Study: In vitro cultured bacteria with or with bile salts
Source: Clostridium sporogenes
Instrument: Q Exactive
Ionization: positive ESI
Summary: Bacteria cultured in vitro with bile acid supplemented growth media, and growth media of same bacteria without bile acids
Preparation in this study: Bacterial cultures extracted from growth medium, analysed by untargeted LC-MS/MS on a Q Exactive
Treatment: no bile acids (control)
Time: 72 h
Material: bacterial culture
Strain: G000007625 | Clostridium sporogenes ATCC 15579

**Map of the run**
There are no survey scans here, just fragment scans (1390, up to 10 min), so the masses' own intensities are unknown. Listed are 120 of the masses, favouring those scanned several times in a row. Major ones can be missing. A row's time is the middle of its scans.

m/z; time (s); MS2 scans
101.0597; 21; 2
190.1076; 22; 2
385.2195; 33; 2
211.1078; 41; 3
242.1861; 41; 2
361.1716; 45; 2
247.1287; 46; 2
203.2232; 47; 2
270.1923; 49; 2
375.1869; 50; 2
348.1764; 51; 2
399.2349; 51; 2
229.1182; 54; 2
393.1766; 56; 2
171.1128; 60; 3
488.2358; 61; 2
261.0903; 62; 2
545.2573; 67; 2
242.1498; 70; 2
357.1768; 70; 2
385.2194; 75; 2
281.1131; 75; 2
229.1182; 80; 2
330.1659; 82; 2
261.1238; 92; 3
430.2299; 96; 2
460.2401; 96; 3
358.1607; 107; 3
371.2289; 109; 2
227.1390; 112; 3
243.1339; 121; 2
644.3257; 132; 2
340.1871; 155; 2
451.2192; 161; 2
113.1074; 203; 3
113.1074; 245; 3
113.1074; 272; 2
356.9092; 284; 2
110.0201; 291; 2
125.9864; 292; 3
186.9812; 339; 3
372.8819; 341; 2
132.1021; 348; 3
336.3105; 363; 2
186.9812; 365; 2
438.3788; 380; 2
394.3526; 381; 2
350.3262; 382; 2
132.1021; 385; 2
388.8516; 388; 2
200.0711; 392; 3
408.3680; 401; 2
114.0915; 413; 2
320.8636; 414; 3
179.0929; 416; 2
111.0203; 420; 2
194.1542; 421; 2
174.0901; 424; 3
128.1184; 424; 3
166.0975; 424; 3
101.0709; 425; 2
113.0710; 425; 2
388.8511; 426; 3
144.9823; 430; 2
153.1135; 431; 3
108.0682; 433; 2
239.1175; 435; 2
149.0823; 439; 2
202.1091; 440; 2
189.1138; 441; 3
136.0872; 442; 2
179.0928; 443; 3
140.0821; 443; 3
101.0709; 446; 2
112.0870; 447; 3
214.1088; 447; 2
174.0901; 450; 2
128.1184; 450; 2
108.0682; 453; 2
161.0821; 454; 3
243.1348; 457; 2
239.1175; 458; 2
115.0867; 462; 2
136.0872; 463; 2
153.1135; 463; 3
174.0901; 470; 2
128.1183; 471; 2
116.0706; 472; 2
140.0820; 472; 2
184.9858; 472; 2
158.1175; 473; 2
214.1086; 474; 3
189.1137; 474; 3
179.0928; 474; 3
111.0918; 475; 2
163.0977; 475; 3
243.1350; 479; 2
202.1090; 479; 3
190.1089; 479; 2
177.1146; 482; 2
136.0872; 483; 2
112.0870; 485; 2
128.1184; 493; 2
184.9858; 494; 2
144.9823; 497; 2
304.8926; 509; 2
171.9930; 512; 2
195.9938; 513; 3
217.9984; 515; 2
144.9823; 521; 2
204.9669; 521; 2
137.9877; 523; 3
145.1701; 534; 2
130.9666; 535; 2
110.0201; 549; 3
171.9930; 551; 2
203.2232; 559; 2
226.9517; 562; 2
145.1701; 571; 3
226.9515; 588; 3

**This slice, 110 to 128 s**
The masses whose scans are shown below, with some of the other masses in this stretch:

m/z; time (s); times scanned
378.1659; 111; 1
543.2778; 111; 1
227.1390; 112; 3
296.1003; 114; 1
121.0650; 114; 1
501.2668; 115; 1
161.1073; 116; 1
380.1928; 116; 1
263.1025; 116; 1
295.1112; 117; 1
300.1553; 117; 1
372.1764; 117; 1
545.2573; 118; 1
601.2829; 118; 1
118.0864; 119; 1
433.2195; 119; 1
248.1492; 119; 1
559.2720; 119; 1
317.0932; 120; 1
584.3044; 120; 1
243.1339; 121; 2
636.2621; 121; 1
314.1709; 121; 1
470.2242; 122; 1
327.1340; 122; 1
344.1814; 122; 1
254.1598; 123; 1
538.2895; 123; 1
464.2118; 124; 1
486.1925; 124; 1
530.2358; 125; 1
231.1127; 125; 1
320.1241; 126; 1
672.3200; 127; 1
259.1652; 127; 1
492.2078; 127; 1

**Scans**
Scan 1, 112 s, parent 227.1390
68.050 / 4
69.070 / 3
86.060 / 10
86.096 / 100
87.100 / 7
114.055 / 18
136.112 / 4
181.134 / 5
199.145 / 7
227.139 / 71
Likely formula C11H18N2O3 ([M+H]+, ion C11H19N2O3+). Class: Carboxylic acids and derivatives.
Candidates for C11H18N2O3 [M+H]+, with the chance of each:
- 6% CCC(C)C1NC(=O)C2C(O)CCN2C1=O
- 5% CCC(C)C1NC(=O)C2CC(O)CN2C1=O
- 5% cyclo(L-Leu-L-4-Hyp), CC(C)CC1NC(=O)C2CC(O)CN2C1=O
- 4% CC(C)CC1NC(=O)C2C(O)CCN2C1=O
- 3% CCC(C)C1NC(=O)C2CCC(O)N2C1=O
- 77% something else
Assigned peaks:
- 227.139 = C11H19N2O3+ (precursor)
- 199.145 = C10H19N2O2+ (CO lost)
- 181.134 = C10H17N2O+ (CH2O2 lost)
- 114.055 = C5H8NO2+
- 86.096 = C5H12N+
- 86.060 = C4H8NO+

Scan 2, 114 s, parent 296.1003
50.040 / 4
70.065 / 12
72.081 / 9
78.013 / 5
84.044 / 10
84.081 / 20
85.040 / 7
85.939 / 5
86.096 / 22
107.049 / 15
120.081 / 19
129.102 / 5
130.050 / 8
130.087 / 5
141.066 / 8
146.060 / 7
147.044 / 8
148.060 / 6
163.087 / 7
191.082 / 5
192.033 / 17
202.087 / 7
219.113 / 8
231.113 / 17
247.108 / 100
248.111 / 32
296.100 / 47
Small ions: 141.066 C6H9N2O2+, 130.087 C6H12NO2+, 130.050 C5H8NO3+, 129.102 C6H13N2O+, 120.081 C8H10N+, 107.049 C7H7O+, 86.096 C5H12N+, 85.040 C3H5N2O+, 84.081 C5H10N+, 84.044 C4H6NO+, 72.081 C4H10N+, 70.065 C4H8N+.

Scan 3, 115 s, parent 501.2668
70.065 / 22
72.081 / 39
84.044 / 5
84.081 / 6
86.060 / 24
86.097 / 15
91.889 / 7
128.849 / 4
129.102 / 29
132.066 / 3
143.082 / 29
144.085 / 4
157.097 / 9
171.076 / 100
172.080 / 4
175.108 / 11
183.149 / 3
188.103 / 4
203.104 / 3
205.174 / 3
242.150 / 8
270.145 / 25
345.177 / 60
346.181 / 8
Ion formula probably C21H37N6O8+.
Assigned peaks:
- 345.177 = C14H25N4O6+
- 270.145 = C12H20N3O4+
- 242.150 = C11H20N3O3+
- 175.108 = C7H15N2O3+
- 171.076 = C7H11N2O3+
- 157.097 = C7H13N2O2+
- 143.082 = C6H11N2O2+
- 129.102 = C6H13N2O+
- 86.097 = C5H12N+
- 86.060 = C4H8NO+
- 84.081 = C5H10N+
- 84.044 = C4H6NO+
- 72.081 = C4H10N+
- 70.065 = C4H8N+

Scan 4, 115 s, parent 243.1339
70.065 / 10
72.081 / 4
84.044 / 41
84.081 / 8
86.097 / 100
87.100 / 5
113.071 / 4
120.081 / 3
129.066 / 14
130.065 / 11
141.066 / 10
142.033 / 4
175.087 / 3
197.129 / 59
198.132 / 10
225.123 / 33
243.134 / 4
Likely formula C11H18N2O4 ([M+H]+, ion C11H19N2O4+). Class: Carboxylic acids and derivatives.
Candidates for C11H18N2O4 [M+H]+, with the chance of each:
- 7% 3-(5-butan-2-yl-3,6-dioxopiperazin-2-yl)propanoic acid, CCC(C)C1NC(=O)C(CCC(=O)O)NC1=O
- 6% PyroglutamylIsoleucine, CCC(C)C(NC(=O)C1CCC(=O)N1)C(=O)O
- 5% Pyroglutamylleucine, CC(C)CC(NC(=O)C1CCC(=O)N1)C(=O)O
- 82% something else
Assigned peaks:
- 243.134 = C11H19N2O4+ (precursor)
- 225.123 = C11H17N2O3+ (H2O lost)
- 197.129 = C10H17N2O2+ (CH2O2 lost)
- 141.066 = C6H9N2O2+
- 130.065 = C9H8N+
- 129.066 = C5H9N2O2+
- 86.097 = C5H12N+
- 84.081 = C5H10N+
- 84.044 = C4H6NO+
- 72.081 = C4H10N+
- 70.065 = C4H8N+

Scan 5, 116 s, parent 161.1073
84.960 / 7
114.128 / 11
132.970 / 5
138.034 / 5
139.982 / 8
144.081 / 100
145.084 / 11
Likely formula C10H12N2 ([M+H]+, ion C10H13N2+). Class: Indoles and derivatives.
Candidates for C10H12N2 [M+H]+, with the chance of each:
- 37% Tryptamine, NCCc1c[nH]c2ccccc12
- 3% 1-(1H-indol-3-yl)ethanamine, CC(N)c1c[nH]c2ccccc12
- 60% something else
Assigned peaks:
- 144.081 = C10H10N+ (NH3 lost)

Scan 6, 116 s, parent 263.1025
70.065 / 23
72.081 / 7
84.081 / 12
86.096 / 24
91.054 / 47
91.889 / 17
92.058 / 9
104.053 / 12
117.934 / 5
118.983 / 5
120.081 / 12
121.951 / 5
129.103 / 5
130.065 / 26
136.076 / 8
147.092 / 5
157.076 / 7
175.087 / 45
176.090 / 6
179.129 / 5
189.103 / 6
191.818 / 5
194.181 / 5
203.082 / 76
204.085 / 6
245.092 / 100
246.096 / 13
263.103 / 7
Likely formula C13H14N2O4 ([M+H]+, ion C13H15N2O4+).
Candidates for C13H14N2O4 [M+H]+, with the chance of each:
- 35% O=C(O)CC1NC(=O)C(Cc2ccccc2)NC1=O
- 5% 6-amino-3-benzyl-1,4-oxazocane-2,5,8-trione, NC1CC(=O)OC(=O)C(Cc2ccccc2)NC1=O
- 60% something else
Assigned peaks:
- 263.103 = C13H15N2O4+ (precursor)
- 245.092 = C13H13N2O3+ (H2O lost)
- 203.082 = C11H11N2O2+ (C2H4O2 lost)
- 189.103 = C11H13N2O+ (C2H2O3 lost)
- 175.087 = C10H11N2O+ (C3H4O3 lost)
- 157.076 = C10H9N2+
- 147.092 = C9H11N2+
- 136.076 = C8H10NO+
- 130.065 = C9H8N+
- 120.081 = C8H10N+
- 91.054 = C7H7+
- 84.081 = C5H10N+
- 72.081 = C4H10N+
- 70.065 = C4H8N+

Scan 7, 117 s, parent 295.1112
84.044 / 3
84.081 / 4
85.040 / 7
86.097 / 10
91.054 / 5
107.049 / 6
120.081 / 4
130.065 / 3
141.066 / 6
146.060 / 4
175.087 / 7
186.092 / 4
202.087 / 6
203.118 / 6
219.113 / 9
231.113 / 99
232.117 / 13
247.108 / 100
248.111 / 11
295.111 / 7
Likely formula C14H18N2O3S ([M+H]+, ion C14H19N2O3S+). Class: Carboxylic acids and derivatives.
Assigned peaks:
- 295.111 = C14H19N2O3S+ (precursor)
- 247.108 = C13H15N2O3+ (CH4S lost)
- 231.113 = C13H15N2O2+ (CH4OS lost)
- 219.113 = C12H15N2O2+ (C2H4OS lost)
- 203.118 = C12H15N2O+ (C2H4O2S lost)
- 202.087 = C12H12NO2+ (C2H7NOS lost)
- 175.087 = C10H11N2O+
- 146.060 = C9H8NO+
- 141.066 = C6H9N2O2+
- 120.081 = C8H10N+
- 107.049 = C7H7O+
- 91.054 = C7H7+
- 86.097 = C5H12N+
- 85.040 = C3H5N2O+

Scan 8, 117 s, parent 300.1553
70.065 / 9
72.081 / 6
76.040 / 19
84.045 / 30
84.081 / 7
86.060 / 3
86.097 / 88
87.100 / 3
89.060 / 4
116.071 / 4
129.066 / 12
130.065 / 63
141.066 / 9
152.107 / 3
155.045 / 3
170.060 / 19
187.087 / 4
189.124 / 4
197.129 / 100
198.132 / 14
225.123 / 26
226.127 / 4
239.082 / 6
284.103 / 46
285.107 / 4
Ion formula probably C13H22N3O5+.
Assigned peaks:
- 225.123 = C11H17N2O3+ (C2H5NO2 lost)
- 197.129 = C10H17N2O2+
- 170.060 = C11H8NO+
- 141.066 = C6H9N2O2+
- 130.065 = C9H8N+
- 129.066 = C5H9N2O2+
- 86.097 = C5H12N+
- 84.081 = C5H10N+
- 84.045 = C4H6NO+
- 76.040 = C2H6NO2+
- 72.081 = C4H10N+
- 70.065 = C4H8N+

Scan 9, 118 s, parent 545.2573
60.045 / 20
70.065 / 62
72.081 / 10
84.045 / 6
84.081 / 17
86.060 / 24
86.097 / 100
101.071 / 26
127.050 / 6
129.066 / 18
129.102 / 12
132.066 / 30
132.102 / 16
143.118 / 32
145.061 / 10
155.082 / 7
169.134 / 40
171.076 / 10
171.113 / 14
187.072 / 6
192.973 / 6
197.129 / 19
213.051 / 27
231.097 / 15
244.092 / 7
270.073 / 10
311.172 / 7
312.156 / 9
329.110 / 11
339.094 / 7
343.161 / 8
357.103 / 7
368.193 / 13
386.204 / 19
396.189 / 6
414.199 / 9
Small ions: 171.113 C8H15N2O2+, 171.076 C7H11N2O3+, 169.134 C9H17N2O+, 155.082 C7H11N2O2+, 145.061 C5H9N2O3+, 143.118 C7H15N2O+, 132.102 C6H14NO2+, 132.066 C5H10NO3+, 129.102 C6H13N2O+, 129.066 C5H9N2O2+, 127.050 C5H7N2O2+, 101.071 C4H9N2O+, 86.097 C5H12N+, 86.060 C4H8NO+, 84.081 C5H10N+, 84.045 C4H6NO+, 72.081 C4H10N+, 70.065 C4H8N+, 60.045 C2H6NO+.

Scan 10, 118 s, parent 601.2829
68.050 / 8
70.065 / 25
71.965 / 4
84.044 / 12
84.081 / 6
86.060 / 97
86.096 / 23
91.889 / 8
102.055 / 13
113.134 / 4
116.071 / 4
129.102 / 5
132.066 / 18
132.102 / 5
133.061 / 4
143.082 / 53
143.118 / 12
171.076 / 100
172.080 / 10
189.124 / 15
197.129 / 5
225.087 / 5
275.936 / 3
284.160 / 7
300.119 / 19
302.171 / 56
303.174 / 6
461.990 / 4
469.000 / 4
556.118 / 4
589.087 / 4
Small ions: 171.076 C7H11N2O3+, 143.118 C7H15N2O+, 143.082 C6H11N2O2+, 132.066 C5H10NO3+, 102.055 C4H8NO2+, 86.096 C5H12N+, 86.060 C4H8NO+, 84.081 C5H10N+, 84.044 C4H6NO+, 70.065 C4H8N+, 68.050 C4H6N+.

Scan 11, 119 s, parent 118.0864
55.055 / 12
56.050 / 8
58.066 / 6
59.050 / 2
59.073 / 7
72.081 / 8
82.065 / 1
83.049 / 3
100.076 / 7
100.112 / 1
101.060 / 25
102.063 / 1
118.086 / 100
C5H11NO2, [M+H]+: 5-aminopentanoate or an isomer (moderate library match). NCCCCC(=O)O Alternative with the same formula: 3-Amino-2,2-dimethylpropanoic acid (CC(C)(CN)C(=O)O). Belongs to Carboxylic acids and derivatives.
Assigned peaks:
- 118.086 = C5H12NO2+ (precursor)
- 101.060 = C5H9O2+ (NH3 lost)
- 100.076 = C5H10NO+ (H2O lost)
- 83.049 = C5H7O+ (H2O + NH3 lost)
- 82.065 = C5H8N+ (2 H2O lost)
- 72.081 = C4H10N+ (CH2O2 lost)
- 59.050 = C3H7O+ (C2H5NO lost)
- 58.066 = C3H8N+ (C2H4O2 lost)
- 56.050 = C3H6N+ (C2H6O2 lost)
- 55.055 = C4H7+ (CH5NO2 lost)

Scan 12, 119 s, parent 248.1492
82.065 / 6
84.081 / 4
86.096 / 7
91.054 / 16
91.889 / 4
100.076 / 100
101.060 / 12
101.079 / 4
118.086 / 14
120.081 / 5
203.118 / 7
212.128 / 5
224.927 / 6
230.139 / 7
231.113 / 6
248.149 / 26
Likely formula C11H21NO5 ([M+H]+, ion C11H22NO5+).
Candidates for C11H21NO5 [M+H]+, with the chance of each:
- 14% 5-[(2,4-dihydroxy-3,3-dimethylbutanoyl)amino]pentanoic acid, CC(C)(CO)C(O)C(=O)NCCCCC(=O)O (in silico)
- 3% CC(O)C(=O)CCNC(=O)C(O)C(C)(C)CO
- 83% something else
Assigned peaks:
- 248.149 = C11H22NO5+ (precursor)
- 230.139 = C11H20NO4+ (H2O lost)
- 212.128 = C11H18NO3+ (2 H2O lost)
- 120.081 = C8H10N+
- 118.086 = C5H12NO2+
- 101.060 = C5H9O2+
- 100.076 = C5H10NO+
- 91.054 = C7H7+
- 86.096 = C5H12N+
- 82.065 = C5H8N+

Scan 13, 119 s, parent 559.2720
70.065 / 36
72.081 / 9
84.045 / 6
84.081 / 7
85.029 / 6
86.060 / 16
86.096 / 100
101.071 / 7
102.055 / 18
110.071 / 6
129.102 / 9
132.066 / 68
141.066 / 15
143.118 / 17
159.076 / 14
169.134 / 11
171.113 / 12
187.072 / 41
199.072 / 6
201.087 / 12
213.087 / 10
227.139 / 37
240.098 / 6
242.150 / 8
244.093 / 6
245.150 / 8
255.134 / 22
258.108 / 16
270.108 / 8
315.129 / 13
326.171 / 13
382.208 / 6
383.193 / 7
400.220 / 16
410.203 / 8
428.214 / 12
Small ions: 171.113 C8H15N2O2+, 169.134 C9H17N2O+, 159.076 C6H11N2O3+, 143.118 C7H15N2O+, 141.066 C6H9N2O2+, 132.066 C5H10NO3+, 129.102 C6H13N2O+, 110.071 C5H8N3+, 102.055 C4H8NO2+, 101.071 C4H9N2O+, 86.096 C5H12N+, 86.060 C4H8NO+, 85.029 C4H5O2+, 84.081 C5H10N+, 84.045 C4H6NO+, 72.081 C4H10N+, 70.065 C4H8N+.

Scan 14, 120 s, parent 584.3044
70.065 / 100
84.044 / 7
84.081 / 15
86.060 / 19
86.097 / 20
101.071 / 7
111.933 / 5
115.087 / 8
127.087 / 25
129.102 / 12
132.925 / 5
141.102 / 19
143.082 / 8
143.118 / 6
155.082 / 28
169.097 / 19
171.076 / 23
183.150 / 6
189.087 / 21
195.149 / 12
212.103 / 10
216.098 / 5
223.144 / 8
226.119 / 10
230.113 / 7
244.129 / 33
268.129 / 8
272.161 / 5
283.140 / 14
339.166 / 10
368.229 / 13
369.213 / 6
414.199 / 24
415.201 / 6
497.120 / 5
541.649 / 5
Likely formula C25H41N7O9 ([M+H]+, ion C25H42N7O9+). Class: Polypeptides. This scan alone may not settle the call.
Assigned peaks:
- 414.199 = C17H28N5O7+
- 268.129 = C12H18N3O4+
- 244.129 = C10H18N3O4+
- 230.113 = C9H16N3O4+
- 226.119 = C10H16N3O3+
- 223.144 = C12H19N2O2+
- 216.098 = C8H14N3O4+
- 212.103 = C9H14N3O3+
- 195.149 = C11H19N2O+
- 189.087 = C7H13N2O4+
- 183.150 = C10H19N2O+
- 171.076 = C7H11N2O3+
- 169.097 = C8H13N2O2+
- 155.082 = C7H11N2O2+
- 143.118 = C7H15N2O+
- 143.082 = C6H11N2O2+
- 141.102 = C7H13N2O+
- 129.102 = C6H13N2O+
- 127.087 = C6H11N2O+
- 115.087 = C5H11N2O+
- 101.071 = C4H9N2O+
- 86.097 = C5H12N+
- 86.060 = C4H8NO+
- 84.081 = C5H10N+
- 84.044 = C4H6NO+
- 70.065 = C4H8N+

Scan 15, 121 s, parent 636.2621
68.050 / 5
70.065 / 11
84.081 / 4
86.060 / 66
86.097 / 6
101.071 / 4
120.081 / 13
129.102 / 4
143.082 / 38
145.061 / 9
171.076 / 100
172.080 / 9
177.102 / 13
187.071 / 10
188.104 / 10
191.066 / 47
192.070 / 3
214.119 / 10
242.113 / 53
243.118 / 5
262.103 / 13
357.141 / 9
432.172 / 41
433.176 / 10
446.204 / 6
Small ions: 171.076 C7H11N2O3+, 145.061 C5H9N2O3+, 143.082 C6H11N2O2+, 120.081 C8H10N+, 86.097 C5H12N+, 86.060 C4H8NO+, 70.065 C4H8N+.

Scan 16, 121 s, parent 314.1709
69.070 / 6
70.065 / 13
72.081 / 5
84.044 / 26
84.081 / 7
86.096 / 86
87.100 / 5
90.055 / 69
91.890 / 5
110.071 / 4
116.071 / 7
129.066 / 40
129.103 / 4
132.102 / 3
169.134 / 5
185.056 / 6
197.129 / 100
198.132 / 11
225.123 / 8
Ion formula C14H24N3O5+; adduct and structure open.
Assigned peaks:
- 225.123 = C11H17N2O3+ (C3H7NO2 lost)
- 197.129 = C10H17N2O2+
- 185.056 = C7H9N2O4+
- 169.134 = C9H17N2O+
- 129.103 = C6H13N2O+
- 129.066 = C5H9N2O2+
- 116.071 = C5H10NO2+
- 110.071 = C5H8N3+
- 90.055 = C3H8NO2+
- 86.096 = C5H12N+
- 84.081 = C5H10N+
- 84.044 = C4H6NO+
- 72.081 = C4H10N+
- 70.065 = C4H8N+
- 69.070 = C5H9+

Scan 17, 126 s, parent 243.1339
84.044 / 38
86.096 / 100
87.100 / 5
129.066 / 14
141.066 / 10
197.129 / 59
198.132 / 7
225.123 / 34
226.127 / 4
Likely formula C11H18N2O4 ([M+H]+, ion C11H19N2O4+). Class: Carboxylic acids and derivatives.
Candidates for C11H18N2O4 [M+H]+, with the chance of each:
- 7% 3-(5-butan-2-yl-3,6-dioxopiperazin-2-yl)propanoic acid, CCC(C)C1NC(=O)C(CCC(=O)O)NC1=O
- 6% PyroglutamylIsoleucine, CCC(C)C(NC(=O)C1CCC(=O)N1)C(=O)O
- 5% Pyroglutamylleucine, CC(C)CC(NC(=O)C1CCC(=O)N1)C(=O)O
- 82% something else
Assigned peaks:
- 225.123 = C11H17N2O3+ (H2O lost)
- 197.129 = C10H17N2O2+ (CH2O2 lost)
- 141.066 = C6H9N2O2+
- 129.066 = C5H9N2O2+
- 86.096 = C5H12N+
- 84.044 = C4H6NO+

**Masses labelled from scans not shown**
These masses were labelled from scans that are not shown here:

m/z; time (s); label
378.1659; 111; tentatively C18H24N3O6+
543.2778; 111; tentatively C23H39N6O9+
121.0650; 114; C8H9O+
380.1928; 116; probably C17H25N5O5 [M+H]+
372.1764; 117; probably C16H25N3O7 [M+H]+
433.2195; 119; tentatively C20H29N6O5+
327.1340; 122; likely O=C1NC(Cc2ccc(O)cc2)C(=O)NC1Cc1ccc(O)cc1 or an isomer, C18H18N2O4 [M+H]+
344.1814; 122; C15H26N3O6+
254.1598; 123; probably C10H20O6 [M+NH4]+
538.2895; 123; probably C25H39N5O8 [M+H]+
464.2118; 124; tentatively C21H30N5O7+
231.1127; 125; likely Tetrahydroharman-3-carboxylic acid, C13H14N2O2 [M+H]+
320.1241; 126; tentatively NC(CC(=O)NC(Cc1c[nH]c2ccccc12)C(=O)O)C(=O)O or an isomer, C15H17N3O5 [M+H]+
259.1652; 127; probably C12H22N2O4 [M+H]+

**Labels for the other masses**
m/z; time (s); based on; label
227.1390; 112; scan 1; probably C11H18N2O3 [M+H]+
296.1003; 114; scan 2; not assigned
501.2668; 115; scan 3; tentatively C21H37N6O8+
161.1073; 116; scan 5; probably C10H12N2 [M+H]+
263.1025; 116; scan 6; probably C13H14N2O4 [M+H]+
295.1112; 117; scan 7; probably C14H18N2O3S [M+H]+
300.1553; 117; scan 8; tentatively C13H22N3O5+
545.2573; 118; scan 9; not assigned
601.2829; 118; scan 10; not assigned
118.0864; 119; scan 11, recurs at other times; tentatively 5-aminopentanoate or an isomer, C5H11NO2 [M+H]+ (perhaps background, or a peak's tail)
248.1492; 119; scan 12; probably C11H21NO5 [M+H]+
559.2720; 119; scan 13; not assigned
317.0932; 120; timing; probably [M+Na]+ of the molecule that gives 295.1112 (C14H18N2O3S)
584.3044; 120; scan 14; probably C25H41N7O9 [M+H]+
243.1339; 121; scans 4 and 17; probably C11H18N2O4 [M+H]+
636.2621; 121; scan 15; not assigned
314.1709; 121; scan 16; C14H24N3O5+
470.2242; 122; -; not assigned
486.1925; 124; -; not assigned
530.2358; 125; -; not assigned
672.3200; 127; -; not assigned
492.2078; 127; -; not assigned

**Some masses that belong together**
- At 117 s, 2 masses probably come from one molecule, C14H18N2O3S: 295.1112 [M+H]+ and 317.0932 [M+Na]+.